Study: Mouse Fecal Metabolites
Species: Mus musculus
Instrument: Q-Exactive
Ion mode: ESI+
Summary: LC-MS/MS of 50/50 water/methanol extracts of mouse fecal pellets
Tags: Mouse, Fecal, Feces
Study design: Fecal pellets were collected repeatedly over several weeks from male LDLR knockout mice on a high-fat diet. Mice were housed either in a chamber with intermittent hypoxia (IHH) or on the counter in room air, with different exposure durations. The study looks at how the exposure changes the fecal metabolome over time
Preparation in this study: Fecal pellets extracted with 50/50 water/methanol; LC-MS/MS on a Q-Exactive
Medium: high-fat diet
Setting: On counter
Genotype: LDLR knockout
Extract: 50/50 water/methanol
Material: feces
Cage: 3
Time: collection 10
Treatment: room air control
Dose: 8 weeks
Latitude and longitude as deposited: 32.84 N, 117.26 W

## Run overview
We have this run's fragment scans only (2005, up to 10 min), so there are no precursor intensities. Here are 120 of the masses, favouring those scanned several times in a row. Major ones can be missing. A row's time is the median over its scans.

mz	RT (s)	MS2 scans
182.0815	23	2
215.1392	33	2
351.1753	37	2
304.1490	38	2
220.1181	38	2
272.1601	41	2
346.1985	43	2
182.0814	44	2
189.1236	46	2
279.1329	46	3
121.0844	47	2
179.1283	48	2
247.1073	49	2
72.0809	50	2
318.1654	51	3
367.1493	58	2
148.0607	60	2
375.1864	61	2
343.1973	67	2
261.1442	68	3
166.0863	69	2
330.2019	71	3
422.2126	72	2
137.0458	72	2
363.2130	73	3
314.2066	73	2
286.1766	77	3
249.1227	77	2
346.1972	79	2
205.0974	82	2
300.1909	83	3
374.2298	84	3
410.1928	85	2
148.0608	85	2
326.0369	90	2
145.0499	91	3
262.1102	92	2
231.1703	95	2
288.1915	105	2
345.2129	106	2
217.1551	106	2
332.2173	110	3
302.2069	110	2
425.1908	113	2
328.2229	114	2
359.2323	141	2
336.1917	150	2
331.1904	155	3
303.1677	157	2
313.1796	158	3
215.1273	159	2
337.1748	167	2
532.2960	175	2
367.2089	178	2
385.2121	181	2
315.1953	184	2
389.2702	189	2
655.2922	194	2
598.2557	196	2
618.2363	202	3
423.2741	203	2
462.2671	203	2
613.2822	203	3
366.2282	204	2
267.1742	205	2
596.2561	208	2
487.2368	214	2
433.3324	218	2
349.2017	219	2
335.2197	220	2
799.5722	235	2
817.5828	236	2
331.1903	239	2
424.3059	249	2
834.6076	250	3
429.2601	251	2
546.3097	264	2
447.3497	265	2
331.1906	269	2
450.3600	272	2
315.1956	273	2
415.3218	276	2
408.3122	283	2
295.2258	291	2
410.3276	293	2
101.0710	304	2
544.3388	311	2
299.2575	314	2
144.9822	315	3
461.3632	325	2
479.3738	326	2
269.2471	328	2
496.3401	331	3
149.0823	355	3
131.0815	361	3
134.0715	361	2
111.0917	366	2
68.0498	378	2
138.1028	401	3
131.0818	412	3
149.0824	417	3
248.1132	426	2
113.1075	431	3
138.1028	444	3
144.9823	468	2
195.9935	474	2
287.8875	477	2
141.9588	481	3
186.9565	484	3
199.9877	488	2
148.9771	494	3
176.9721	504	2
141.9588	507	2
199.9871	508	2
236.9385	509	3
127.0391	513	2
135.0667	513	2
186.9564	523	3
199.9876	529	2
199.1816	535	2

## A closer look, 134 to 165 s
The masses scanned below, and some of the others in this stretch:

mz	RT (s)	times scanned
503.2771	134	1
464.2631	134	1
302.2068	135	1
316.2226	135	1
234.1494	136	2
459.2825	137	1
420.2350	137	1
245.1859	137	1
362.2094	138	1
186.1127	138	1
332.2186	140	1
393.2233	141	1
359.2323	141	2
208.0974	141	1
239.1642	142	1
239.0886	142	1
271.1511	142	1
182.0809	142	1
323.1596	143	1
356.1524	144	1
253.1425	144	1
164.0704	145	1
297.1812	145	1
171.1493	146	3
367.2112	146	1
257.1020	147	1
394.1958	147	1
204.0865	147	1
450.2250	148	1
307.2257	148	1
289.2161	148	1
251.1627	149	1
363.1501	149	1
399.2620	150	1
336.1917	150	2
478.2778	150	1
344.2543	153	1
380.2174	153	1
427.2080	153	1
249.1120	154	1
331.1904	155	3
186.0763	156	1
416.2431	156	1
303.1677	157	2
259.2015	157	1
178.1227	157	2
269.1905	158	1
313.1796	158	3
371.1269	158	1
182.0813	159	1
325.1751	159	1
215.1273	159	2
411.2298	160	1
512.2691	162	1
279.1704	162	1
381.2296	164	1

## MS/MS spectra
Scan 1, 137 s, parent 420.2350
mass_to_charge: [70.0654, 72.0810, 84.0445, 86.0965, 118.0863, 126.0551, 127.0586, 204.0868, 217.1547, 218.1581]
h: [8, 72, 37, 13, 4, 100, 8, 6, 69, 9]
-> Ion formula probably C18H34N3O8+. Estimated probability 0.52.
Assigned peaks: m/z 70.0654 C4H8N+ | m/z 72.0810 C4H10N+ | m/z 84.0445 C4H6NO+ | m/z 86.0965 C5H12N+ | m/z 118.0863 C5H12NO2+ | m/z 126.0551 C6H8NO2+ | m/z 204.0868 C8H14NO5+ | m/z 217.1547 C10H21N2O3+

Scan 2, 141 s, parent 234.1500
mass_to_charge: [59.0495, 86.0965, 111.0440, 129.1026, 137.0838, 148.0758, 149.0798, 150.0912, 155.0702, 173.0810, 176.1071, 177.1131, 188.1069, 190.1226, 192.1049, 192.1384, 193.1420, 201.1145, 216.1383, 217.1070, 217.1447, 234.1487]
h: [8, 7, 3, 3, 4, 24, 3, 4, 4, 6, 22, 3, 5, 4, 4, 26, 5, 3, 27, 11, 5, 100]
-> Ion formula C14H20NO2+; adduct and structure open. Estimated probability 1.00.
Assigned peaks: m/z 59.0495 C3H7O+ | m/z 86.0965 C5H12N+ | m/z 111.0440 C6H7O2+ | m/z 137.0838 C8H11NO+• | m/z 148.0758 C9H10NO+ loss of C5H10O | m/z 150.0912 C9H12NO+ loss of C5H8O | m/z 176.1071 C11H14NO+ loss of C3H6O | m/z 188.1069 C12H14NO+ loss of C2H6O | m/z 190.1226 C12H16NO+ loss of C2H4O | m/z 192.1384 C12H18NO+ loss of C2H2O | m/z 201.1145 C13H15NO+• | m/z 216.1383 C14H18NO+ loss of H2O | m/z 234.1487 C14H20NO2+ (precursor)

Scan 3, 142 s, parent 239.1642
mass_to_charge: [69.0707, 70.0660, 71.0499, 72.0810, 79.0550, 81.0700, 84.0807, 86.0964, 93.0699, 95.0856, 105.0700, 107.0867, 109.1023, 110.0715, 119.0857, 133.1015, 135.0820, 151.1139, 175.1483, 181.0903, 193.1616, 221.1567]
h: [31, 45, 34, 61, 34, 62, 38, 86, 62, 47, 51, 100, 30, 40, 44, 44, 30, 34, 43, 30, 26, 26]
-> Precursor loses CH2O2 + H2O to 175.1483. Low-mass fragments fit 133.1015 C10H13+, 119.0857 C9H11+, 109.1023 C8H13+, 107.0867 C8H11+, 105.0700 C8H9+, 95.0856 C7H11+, 93.0699 C7H9+, 86.0964 C5H12N+, 81.0700 C6H9+, 79.0550 C6H7+, 72.0810 C4H10N+, 71.0499 C4H7O+, 69.0707 C5H9+. Possible markers: 86.0964 (leucine or isoleucine immonium).

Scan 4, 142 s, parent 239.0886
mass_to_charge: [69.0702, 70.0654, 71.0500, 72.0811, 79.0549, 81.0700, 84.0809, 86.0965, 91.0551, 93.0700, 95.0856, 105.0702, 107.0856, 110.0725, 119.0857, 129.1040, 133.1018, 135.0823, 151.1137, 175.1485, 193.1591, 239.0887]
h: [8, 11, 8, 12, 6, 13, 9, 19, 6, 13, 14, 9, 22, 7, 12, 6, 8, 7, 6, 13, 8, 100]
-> Low-mass fragments fit 107.0856 C8H11+, 95.0856 C7H11+, 93.0700 C7H9+, 86.0965 C5H12N+, 84.0809 C5H10N+, 81.0700 C6H9+, 79.0549 C6H7+, 71.0500 C4H7O+, 70.0654 C4H8N+, 69.0702 C5H9+. Possible markers: 86.0965 (leucine or isoleucine immonium), 84.0809 (lysine or pipecolate immonium), 70.0654 (proline immonium).

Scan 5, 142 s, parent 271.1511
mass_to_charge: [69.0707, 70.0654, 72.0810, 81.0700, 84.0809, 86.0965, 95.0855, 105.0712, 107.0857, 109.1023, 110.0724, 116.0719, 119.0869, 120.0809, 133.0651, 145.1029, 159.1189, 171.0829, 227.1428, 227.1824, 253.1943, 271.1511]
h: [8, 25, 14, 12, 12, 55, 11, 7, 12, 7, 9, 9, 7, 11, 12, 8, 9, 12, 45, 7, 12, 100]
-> Low-mass fragments fit 109.1023 C8H13+, 107.0857 C8H11+, 95.0855 C7H11+, 86.0965 C5H12N+, 84.0809 C5H10N+, 81.0700 C6H9+, 72.0810 C4H10N+, 70.0654 C4H8N+, 69.0707 C5H9+. Possible markers: 86.0965 (leucine or isoleucine immonium), 84.0809 (lysine or pipecolate immonium), 70.0654 (proline immonium).

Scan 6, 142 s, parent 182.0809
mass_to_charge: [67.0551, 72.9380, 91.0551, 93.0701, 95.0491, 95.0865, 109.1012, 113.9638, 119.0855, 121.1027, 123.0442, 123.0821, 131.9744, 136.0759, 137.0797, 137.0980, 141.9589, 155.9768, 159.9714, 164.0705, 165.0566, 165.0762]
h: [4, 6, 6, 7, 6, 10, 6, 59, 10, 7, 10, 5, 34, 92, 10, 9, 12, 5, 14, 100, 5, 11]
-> C9H12NO3+; most likely C9H11NO3 as [M+H]+. No structure assigned. Estimated probability 0.89.
Assigned peaks: m/z 67.0551 C5H7+ | m/z 91.0551 C7H7+ loss of C2H5NO3 | m/z 93.0701 C7H9+ loss of C2H3NO3 | m/z 95.0491 C6H7O+ loss of C3H5NO2 | m/z 95.0865 C7H11+ loss of C2HNO3 | m/z 123.0442 C7H7O2+ loss of C2H5NO | m/z 136.0759 C8H10NO+ loss of CH2O2 | m/z 164.0705 C9H10NO2+ loss of H2O

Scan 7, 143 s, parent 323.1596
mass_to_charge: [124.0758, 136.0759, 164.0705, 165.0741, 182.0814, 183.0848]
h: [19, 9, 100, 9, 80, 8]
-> Ion formula probably C16H23N2O5+. Estimated probability 0.51.
Assigned peaks: m/z 124.0758 C7H10NO+ | m/z 136.0759 C8H10NO+ | m/z 164.0705 C9H10NO2+ | m/z 182.0814 C9H12NO3+

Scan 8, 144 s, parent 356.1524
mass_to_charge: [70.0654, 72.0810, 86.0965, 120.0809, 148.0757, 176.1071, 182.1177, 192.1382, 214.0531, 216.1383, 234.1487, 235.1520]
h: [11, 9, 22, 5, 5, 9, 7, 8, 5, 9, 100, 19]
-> Ranked ion formulas (unconfirmed): C17H26NO5S+ 0.54. If C17H26NO5S+: assigned ions: 234.1487 C14H20NO2+, 216.1383 C14H18NO+, 214.0531 C9H12NO3S+, 192.1382 C12H18NO+, 182.1177 C10H16NO2+, 176.1071 C11H14NO+, 148.0757 C9H10NO+, 120.0809 C8H10N+, 86.0965 C5H12N+, 72.0810 C4H10N+, 70.0654 C4H8N+.

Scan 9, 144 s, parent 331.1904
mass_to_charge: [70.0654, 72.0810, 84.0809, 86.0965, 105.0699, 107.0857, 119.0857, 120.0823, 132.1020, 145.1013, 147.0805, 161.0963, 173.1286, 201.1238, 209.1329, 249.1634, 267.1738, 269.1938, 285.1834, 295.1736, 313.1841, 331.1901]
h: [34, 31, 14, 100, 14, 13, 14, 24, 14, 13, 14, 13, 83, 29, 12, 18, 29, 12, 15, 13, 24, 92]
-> Precursor loses CH2O2 to 285.1834, CH2O2 + H2O to 267.1738. Low-mass fragments fit 145.1013 C11H13+, 119.0857 C9H11+, 107.0857 C8H11+, 105.0699 C8H9+, 86.0965 C5H12N+, 84.0809 C5H10N+, 72.0810 C4H10N+, 70.0654 C4H8N+. Possible markers: 86.0965 (leucine or isoleucine immonium), 70.0654 (proline immonium).

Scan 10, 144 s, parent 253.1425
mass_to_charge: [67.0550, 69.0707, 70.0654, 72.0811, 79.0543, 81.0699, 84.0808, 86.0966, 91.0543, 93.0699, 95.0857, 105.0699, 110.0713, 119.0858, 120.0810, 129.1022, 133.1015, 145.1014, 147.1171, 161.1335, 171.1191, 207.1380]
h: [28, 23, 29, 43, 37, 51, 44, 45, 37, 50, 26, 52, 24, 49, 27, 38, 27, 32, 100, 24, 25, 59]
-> Precursor loses CH2O2 to 207.1380. Low-mass fragments fit 147.1171 C11H15+, 145.1014 C11H13+, 133.1015 C10H13+, 120.0810 C8H10N+, 119.0858 C9H11+, 105.0699 C8H9+, 95.0857 C7H11+, 93.0699 C7H9+, 91.0543 C7H7+, 86.0966 C5H12N+, 84.0808 C5H10N+, 81.0699 C6H9+, 79.0543 C6H7+, 72.0811 C4H10N+, 70.0654 C4H8N+, 69.0707 C5H9+, 67.0550 C5H7+. Possible markers: 120.0810 (phenylalanine immonium), 91.0543 (benzyl or tropylium), 86.0966 (leucine or isoleucine immonium).

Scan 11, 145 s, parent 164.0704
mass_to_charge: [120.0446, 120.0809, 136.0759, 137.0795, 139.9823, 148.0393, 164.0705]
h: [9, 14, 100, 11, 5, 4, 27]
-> Appears at about the same time as scan 6, and the two masses fit one molecule, C9H11NO3, as [M+H]+ there and [M+H-H2O]+ here. Tentatively Tyrosine, NC(Cc1ccc(O)cc1)C(=O)O or a related isomer (C9H11NO3, [M+H-H2O]+). Estimated probability 0.57.
Assigned peaks: m/z 120.0446 C7H6NO+ loss of C2H4O | m/z 120.0809 C8H10N+ loss of CO2 | m/z 136.0759 C8H10NO+ loss of CO | m/z 148.0393 C8H6NO2+ loss of CH4 | m/z 164.0705 C9H10NO2+ (precursor)
Ranked candidates for C9H11NO3 [M+H-H2O]+: Tyrosine, NC(Cc1ccc(O)cc1)C(=O)O (0.07) | 3-Hydroxyphenylalanine, NC(Cc1cccc(O)c1)C(=O)O (0.03) | none of these (0.90)

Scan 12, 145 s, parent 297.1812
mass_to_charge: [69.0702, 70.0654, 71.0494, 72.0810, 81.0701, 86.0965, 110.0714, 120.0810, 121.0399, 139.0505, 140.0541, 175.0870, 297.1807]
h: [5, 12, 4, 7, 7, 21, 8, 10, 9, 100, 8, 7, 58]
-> Ion formula probably C15H25N2O4+. This ion alone may not settle the call. Estimated probability 0.79.
Assigned peaks: m/z 69.0702 C5H9+ | m/z 70.0654 C4H8N+ | m/z 71.0494 C4H7O+ | m/z 72.0810 C4H10N+ | m/z 81.0701 C6H9+ | m/z 86.0965 C5H12N+ | m/z 120.0810 C8H10N+ | m/z 121.0399 C6H5N2O+ | m/z 139.0505 C6H7N2O2+ | m/z 297.1807 C15H25N2O4+ (precursor)

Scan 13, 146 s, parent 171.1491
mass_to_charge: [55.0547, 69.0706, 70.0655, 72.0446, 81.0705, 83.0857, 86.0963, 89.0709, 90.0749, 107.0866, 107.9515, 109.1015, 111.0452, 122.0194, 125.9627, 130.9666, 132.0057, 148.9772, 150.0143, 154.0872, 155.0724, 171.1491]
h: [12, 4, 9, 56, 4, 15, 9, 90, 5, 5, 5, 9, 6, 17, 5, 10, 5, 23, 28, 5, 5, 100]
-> Tentatively 3-Cyclohexyl-1,1-dimethylurea, CN(C)C(=O)NC1CCCCC1 (C9H18N2O, [M+H]+). Estimated probability 0.61.
Assigned peaks: m/z 55.0547 C4H7+ | m/z 69.0706 C5H9+ | m/z 70.0655 C4H8N+ | m/z 72.0446 C3H6NO+ loss of C6H13N | m/z 81.0705 C6H9+ loss of C3H10N2O | m/z 83.0857 C6H11+ loss of C3H8N2O | m/z 86.0963 C5H12N+ loss of C4H7NO | m/z 89.0709 C3H9N2O+ loss of C6H10 | m/z 107.0866 C8H11+ | m/z 109.1015 C8H13+ loss of CH6N2O | m/z 171.1491 C9H19N2O+ (precursor)
Ranked candidates for C9H18N2O [M+H]+: 3-Cyclohexyl-1,1-dimethylurea, CN(C)C(=O)NC1CCCCC1 (0.61) | none of these (0.39)

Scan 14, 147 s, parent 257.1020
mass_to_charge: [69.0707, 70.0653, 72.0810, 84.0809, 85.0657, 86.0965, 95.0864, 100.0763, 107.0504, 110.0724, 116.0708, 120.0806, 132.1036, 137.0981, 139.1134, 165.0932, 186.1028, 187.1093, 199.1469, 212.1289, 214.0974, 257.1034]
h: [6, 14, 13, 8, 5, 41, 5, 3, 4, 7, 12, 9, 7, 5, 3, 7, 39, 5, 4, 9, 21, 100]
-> Ion formula probably C13H13N4O2+.

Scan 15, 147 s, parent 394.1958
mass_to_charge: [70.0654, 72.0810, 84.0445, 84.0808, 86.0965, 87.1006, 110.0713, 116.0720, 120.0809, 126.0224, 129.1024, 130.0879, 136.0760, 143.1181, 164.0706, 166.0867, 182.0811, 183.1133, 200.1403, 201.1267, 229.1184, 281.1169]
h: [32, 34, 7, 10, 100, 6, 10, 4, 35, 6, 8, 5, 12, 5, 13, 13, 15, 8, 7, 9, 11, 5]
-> C19H28N3O6+; most likely C19H27N3O6 as [M+H]+. No structure assigned. Estimated probability 0.98.
Assigned peaks: m/z 70.0654 C4H8N+ | m/z 72.0810 C4H10N+ | m/z 84.0445 C4H6NO+ | m/z 84.0808 C5H10N+ | m/z 86.0965 C5H12N+ | m/z 110.0713 C5H8N3+ | m/z 120.0809 C8H10N+ | m/z 129.1024 C6H13N2O+ | m/z 136.0760 C8H10NO+ | m/z 143.1181 C7H15N2O+ | m/z 164.0706 C9H10NO2+ | m/z 166.0867 C9H12NO2+ | m/z 182.0811 C9H12NO3+ | m/z 183.1133 C9H15N2O2+ | m/z 200.1403 C9H18N3O2+ | m/z 201.1267 C14H17O+ | m/z 229.1184 C10H17N2O4+ | m/z 281.1169 C18H17O3+
Ranked candidates for C19H27N3O6 [M+H]+: Ile-Asp-Phe, CCC(C)C(N)C(=O)NC(CC(=O)O)C(=O)NC(Cc1ccccc1)C(=O)O (0.20) | Leu-Asp-Phe, CC(C)CC(N)C(=O)NC(CC(=O)O)C(=O)NC(Cc1ccccc1)C(=O)O (0.11) | none of these (0.69)

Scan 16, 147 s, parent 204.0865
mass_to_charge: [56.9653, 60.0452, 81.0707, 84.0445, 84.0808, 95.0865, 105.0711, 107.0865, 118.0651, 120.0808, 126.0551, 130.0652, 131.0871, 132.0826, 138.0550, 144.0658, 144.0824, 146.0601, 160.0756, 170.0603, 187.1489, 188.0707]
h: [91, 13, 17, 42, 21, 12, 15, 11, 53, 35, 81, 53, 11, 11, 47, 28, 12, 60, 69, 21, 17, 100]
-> Ion formula C8H14NO5+; adduct and structure open. Some main peaks are unassigned, so the spectrum may be mixed.

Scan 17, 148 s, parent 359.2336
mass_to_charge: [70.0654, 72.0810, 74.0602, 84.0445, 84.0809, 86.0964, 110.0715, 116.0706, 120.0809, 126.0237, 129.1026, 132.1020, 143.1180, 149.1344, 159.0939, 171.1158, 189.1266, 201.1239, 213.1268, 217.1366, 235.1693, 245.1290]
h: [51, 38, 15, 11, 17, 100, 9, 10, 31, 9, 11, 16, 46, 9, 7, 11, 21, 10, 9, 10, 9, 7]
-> C21H31N2O3+ fits the precursor's mass; [M+H]+ of C21H30N2O3. Structure not assigned.
Assigned peaks: m/z 70.0654 C4H8N+ | m/z 72.0810 C4H10N+ | m/z 74.0602 C3H8NO+ | m/z 84.0445 C4H6NO+ | m/z 84.0809 C5H10N+ | m/z 86.0964 C5H12N+ | m/z 116.0706 C5H10NO2+ | m/z 120.0809 C8H10N+ | m/z 129.1026 C6H13N2O+ | m/z 132.1020 C6H14NO2+ | m/z 143.1180 C7H15N2O+ | m/z 171.1158 C13H15+ | m/z 189.1266 C13H17O+ | m/z 201.1239 C9H17N2O3+ | m/z 213.1268 C15H17O+ | m/z 235.1693 C15H23O2+ | m/z 245.1290 C14H17N2O2+

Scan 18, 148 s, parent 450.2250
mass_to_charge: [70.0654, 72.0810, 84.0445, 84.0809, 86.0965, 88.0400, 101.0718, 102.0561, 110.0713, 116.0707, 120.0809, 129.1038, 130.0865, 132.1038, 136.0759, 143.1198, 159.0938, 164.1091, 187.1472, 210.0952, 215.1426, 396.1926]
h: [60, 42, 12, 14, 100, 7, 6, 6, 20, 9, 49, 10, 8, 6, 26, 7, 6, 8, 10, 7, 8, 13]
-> Precursor loses 3 H2O to 396.1926. Low-mass fragments fit 120.0809 C8H10N+, 116.0707 C5H10NO2+, 102.0561 C4H8NO2+, 101.0718 C4H9N2O+, 88.0400 C3H6NO2+, 86.0965 C5H12N+, 84.0809 C5H10N+, 84.0445 C4H6NO+, 72.0810 C4H10N+, 70.0654 C4H8N+. Possible markers: 120.0809 (phenylalanine immonium), 86.0965 (leucine or isoleucine immonium), 70.0654 (proline immonium).

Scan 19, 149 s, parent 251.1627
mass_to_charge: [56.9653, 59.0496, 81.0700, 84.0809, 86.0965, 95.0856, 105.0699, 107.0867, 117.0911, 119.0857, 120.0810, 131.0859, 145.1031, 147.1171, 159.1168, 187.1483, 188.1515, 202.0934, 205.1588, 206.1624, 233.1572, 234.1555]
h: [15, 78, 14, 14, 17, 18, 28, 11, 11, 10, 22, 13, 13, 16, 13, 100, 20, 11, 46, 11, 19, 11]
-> Low-mass fragments fit 159.1168 C12H15+, 147.1171 C11H15+, 131.0859 C10H11+, 119.0857 C9H11+, 105.0699 C8H9+, 95.0856 C7H11+, 86.0965 C5H12N+, 84.0809 C5H10N+, 81.0700 C6H9+, 59.0496 C3H7O+. Possible markers: 86.0965 (leucine or isoleucine immonium).

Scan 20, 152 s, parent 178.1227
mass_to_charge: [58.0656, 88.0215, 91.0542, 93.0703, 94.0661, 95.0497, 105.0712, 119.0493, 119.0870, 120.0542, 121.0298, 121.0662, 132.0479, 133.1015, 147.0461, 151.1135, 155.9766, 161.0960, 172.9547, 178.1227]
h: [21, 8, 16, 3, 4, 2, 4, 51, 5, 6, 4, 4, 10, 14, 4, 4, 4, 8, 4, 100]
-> Ion formula C11H16NO+; adduct and structure open. Estimated probability 1.00.
Assigned peaks: m/z 58.0656 C3H8N+ | m/z 91.0542 C7H7+ loss of C4H9NO | m/z 93.0703 C7H9+ loss of C4H7NO | m/z 94.0661 C6H8N+ loss of C5H8O | m/z 95.0497 C6H7O+ loss of C5H9N | m/z 119.0493 C8H7O+ loss of C3H9N | m/z 133.1015 C10H13+ loss of CH3NO | m/z 161.0960 C11H13O+ loss of NH3 | m/z 178.1227 C11H16NO+ (precursor)
Ranked candidates for C11H16NO [M]+: (2-formylphenyl)methyl-trimethylazanium, C[N+](C)(C)Cc1ccccc1C=O (0.16) | trimethyl(phenacyl)azanium, C[N+](C)(C)CC(=O)c1ccccc1 (0.09) | (3-formylphenyl)methyl-trimethylazanium, C[N+](C)(C)Cc1cccc(C=O)c1 (0.06) | none of these (0.69)

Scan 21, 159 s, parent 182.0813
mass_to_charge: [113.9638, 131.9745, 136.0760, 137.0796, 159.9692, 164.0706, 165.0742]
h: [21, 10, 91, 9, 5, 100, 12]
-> C9H12NO3+; most likely C9H11NO3 as [M+H]+. No structure assigned. Estimated probability 0.90.
Assigned peaks: m/z 136.0760 C8H10NO+ loss of CH2O2 | m/z 164.0706 C9H10NO2+ loss of H2O

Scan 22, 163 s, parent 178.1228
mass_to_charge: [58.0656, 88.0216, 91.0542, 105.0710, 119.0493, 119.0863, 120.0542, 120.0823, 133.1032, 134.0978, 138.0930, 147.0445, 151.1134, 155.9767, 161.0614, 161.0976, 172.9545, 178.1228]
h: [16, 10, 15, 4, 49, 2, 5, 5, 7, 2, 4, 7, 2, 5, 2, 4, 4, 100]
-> C11H16NO+; most likely C11H15NO as [M+H]+. No structure assigned. Estimated probability 0.97.
Assigned peaks: m/z 58.0656 C3H8N+ | m/z 91.0542 C7H7+ loss of C4H9NO | m/z 105.0710 C8H9+ loss of C3H7NO | m/z 119.0493 C8H7O+ loss of C3H9N | m/z 119.0863 C9H11+ loss of C2H5NO | m/z 178.1228 C11H16NO+ (precursor)

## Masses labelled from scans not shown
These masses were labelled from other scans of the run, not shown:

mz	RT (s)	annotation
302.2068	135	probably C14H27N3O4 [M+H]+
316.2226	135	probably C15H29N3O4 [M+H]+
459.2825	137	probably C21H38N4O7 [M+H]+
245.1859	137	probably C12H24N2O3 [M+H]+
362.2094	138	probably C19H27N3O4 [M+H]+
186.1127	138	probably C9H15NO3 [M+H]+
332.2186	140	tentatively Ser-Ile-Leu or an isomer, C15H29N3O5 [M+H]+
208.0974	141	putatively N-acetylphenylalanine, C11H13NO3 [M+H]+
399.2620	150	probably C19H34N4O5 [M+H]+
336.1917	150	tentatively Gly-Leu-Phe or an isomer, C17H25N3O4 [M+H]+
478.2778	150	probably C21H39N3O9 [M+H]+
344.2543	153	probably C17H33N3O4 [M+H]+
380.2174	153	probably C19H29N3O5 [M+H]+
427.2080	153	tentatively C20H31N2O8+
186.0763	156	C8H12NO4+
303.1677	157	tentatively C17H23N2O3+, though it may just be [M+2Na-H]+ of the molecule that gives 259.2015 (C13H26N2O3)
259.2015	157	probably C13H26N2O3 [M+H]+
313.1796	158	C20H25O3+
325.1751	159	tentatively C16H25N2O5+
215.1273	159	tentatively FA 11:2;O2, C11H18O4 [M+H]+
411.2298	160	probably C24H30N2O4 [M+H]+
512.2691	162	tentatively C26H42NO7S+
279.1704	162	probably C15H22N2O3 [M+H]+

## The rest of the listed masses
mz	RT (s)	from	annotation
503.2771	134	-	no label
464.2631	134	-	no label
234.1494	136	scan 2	C14H20NO2+
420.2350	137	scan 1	tentatively C18H34N3O8+
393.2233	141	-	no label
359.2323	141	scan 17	probably C21H30N2O3 [M+H]+
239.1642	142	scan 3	no label
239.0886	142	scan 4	no label
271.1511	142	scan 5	no label
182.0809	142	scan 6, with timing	probably [M+H]+ of the molecule that gives 164.0704 (tentatively Tyrosine or an isomer)
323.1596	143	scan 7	tentatively C16H23N2O5+
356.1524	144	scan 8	no label
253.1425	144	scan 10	no label
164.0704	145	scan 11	tentatively Tyrosine or an isomer, C9H11NO3 [M+H-H2O]+
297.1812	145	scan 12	tentatively C15H25N2O4+
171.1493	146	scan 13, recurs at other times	tentatively 3-Cyclohexyl-1,1-dimethylurea, C9H18N2O [M+H]+ (perhaps background, or a peak's tail)
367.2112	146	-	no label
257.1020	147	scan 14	tentatively C13H13N4O2+
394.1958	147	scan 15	probably C19H27N3O6 [M+H]+
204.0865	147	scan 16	probably C8H14NO5+ (the spectrum may be mixed)
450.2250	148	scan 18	no label
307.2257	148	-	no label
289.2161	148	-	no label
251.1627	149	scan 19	no label
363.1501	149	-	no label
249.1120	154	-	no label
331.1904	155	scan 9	no label
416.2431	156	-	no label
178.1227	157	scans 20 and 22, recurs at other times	probably C11H15NO [M+H]+ (perhaps background, or a peak's tail)
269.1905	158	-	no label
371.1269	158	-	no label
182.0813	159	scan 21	probably C9H11NO3 [M+H]+
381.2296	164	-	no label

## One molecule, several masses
- At 145 s, 2 masses probably come from one molecule, tentatively Tyrosine or an isomer (C9H11NO3): 164.0704 [M+H-H2O]+ and 182.0809 [M+H]+.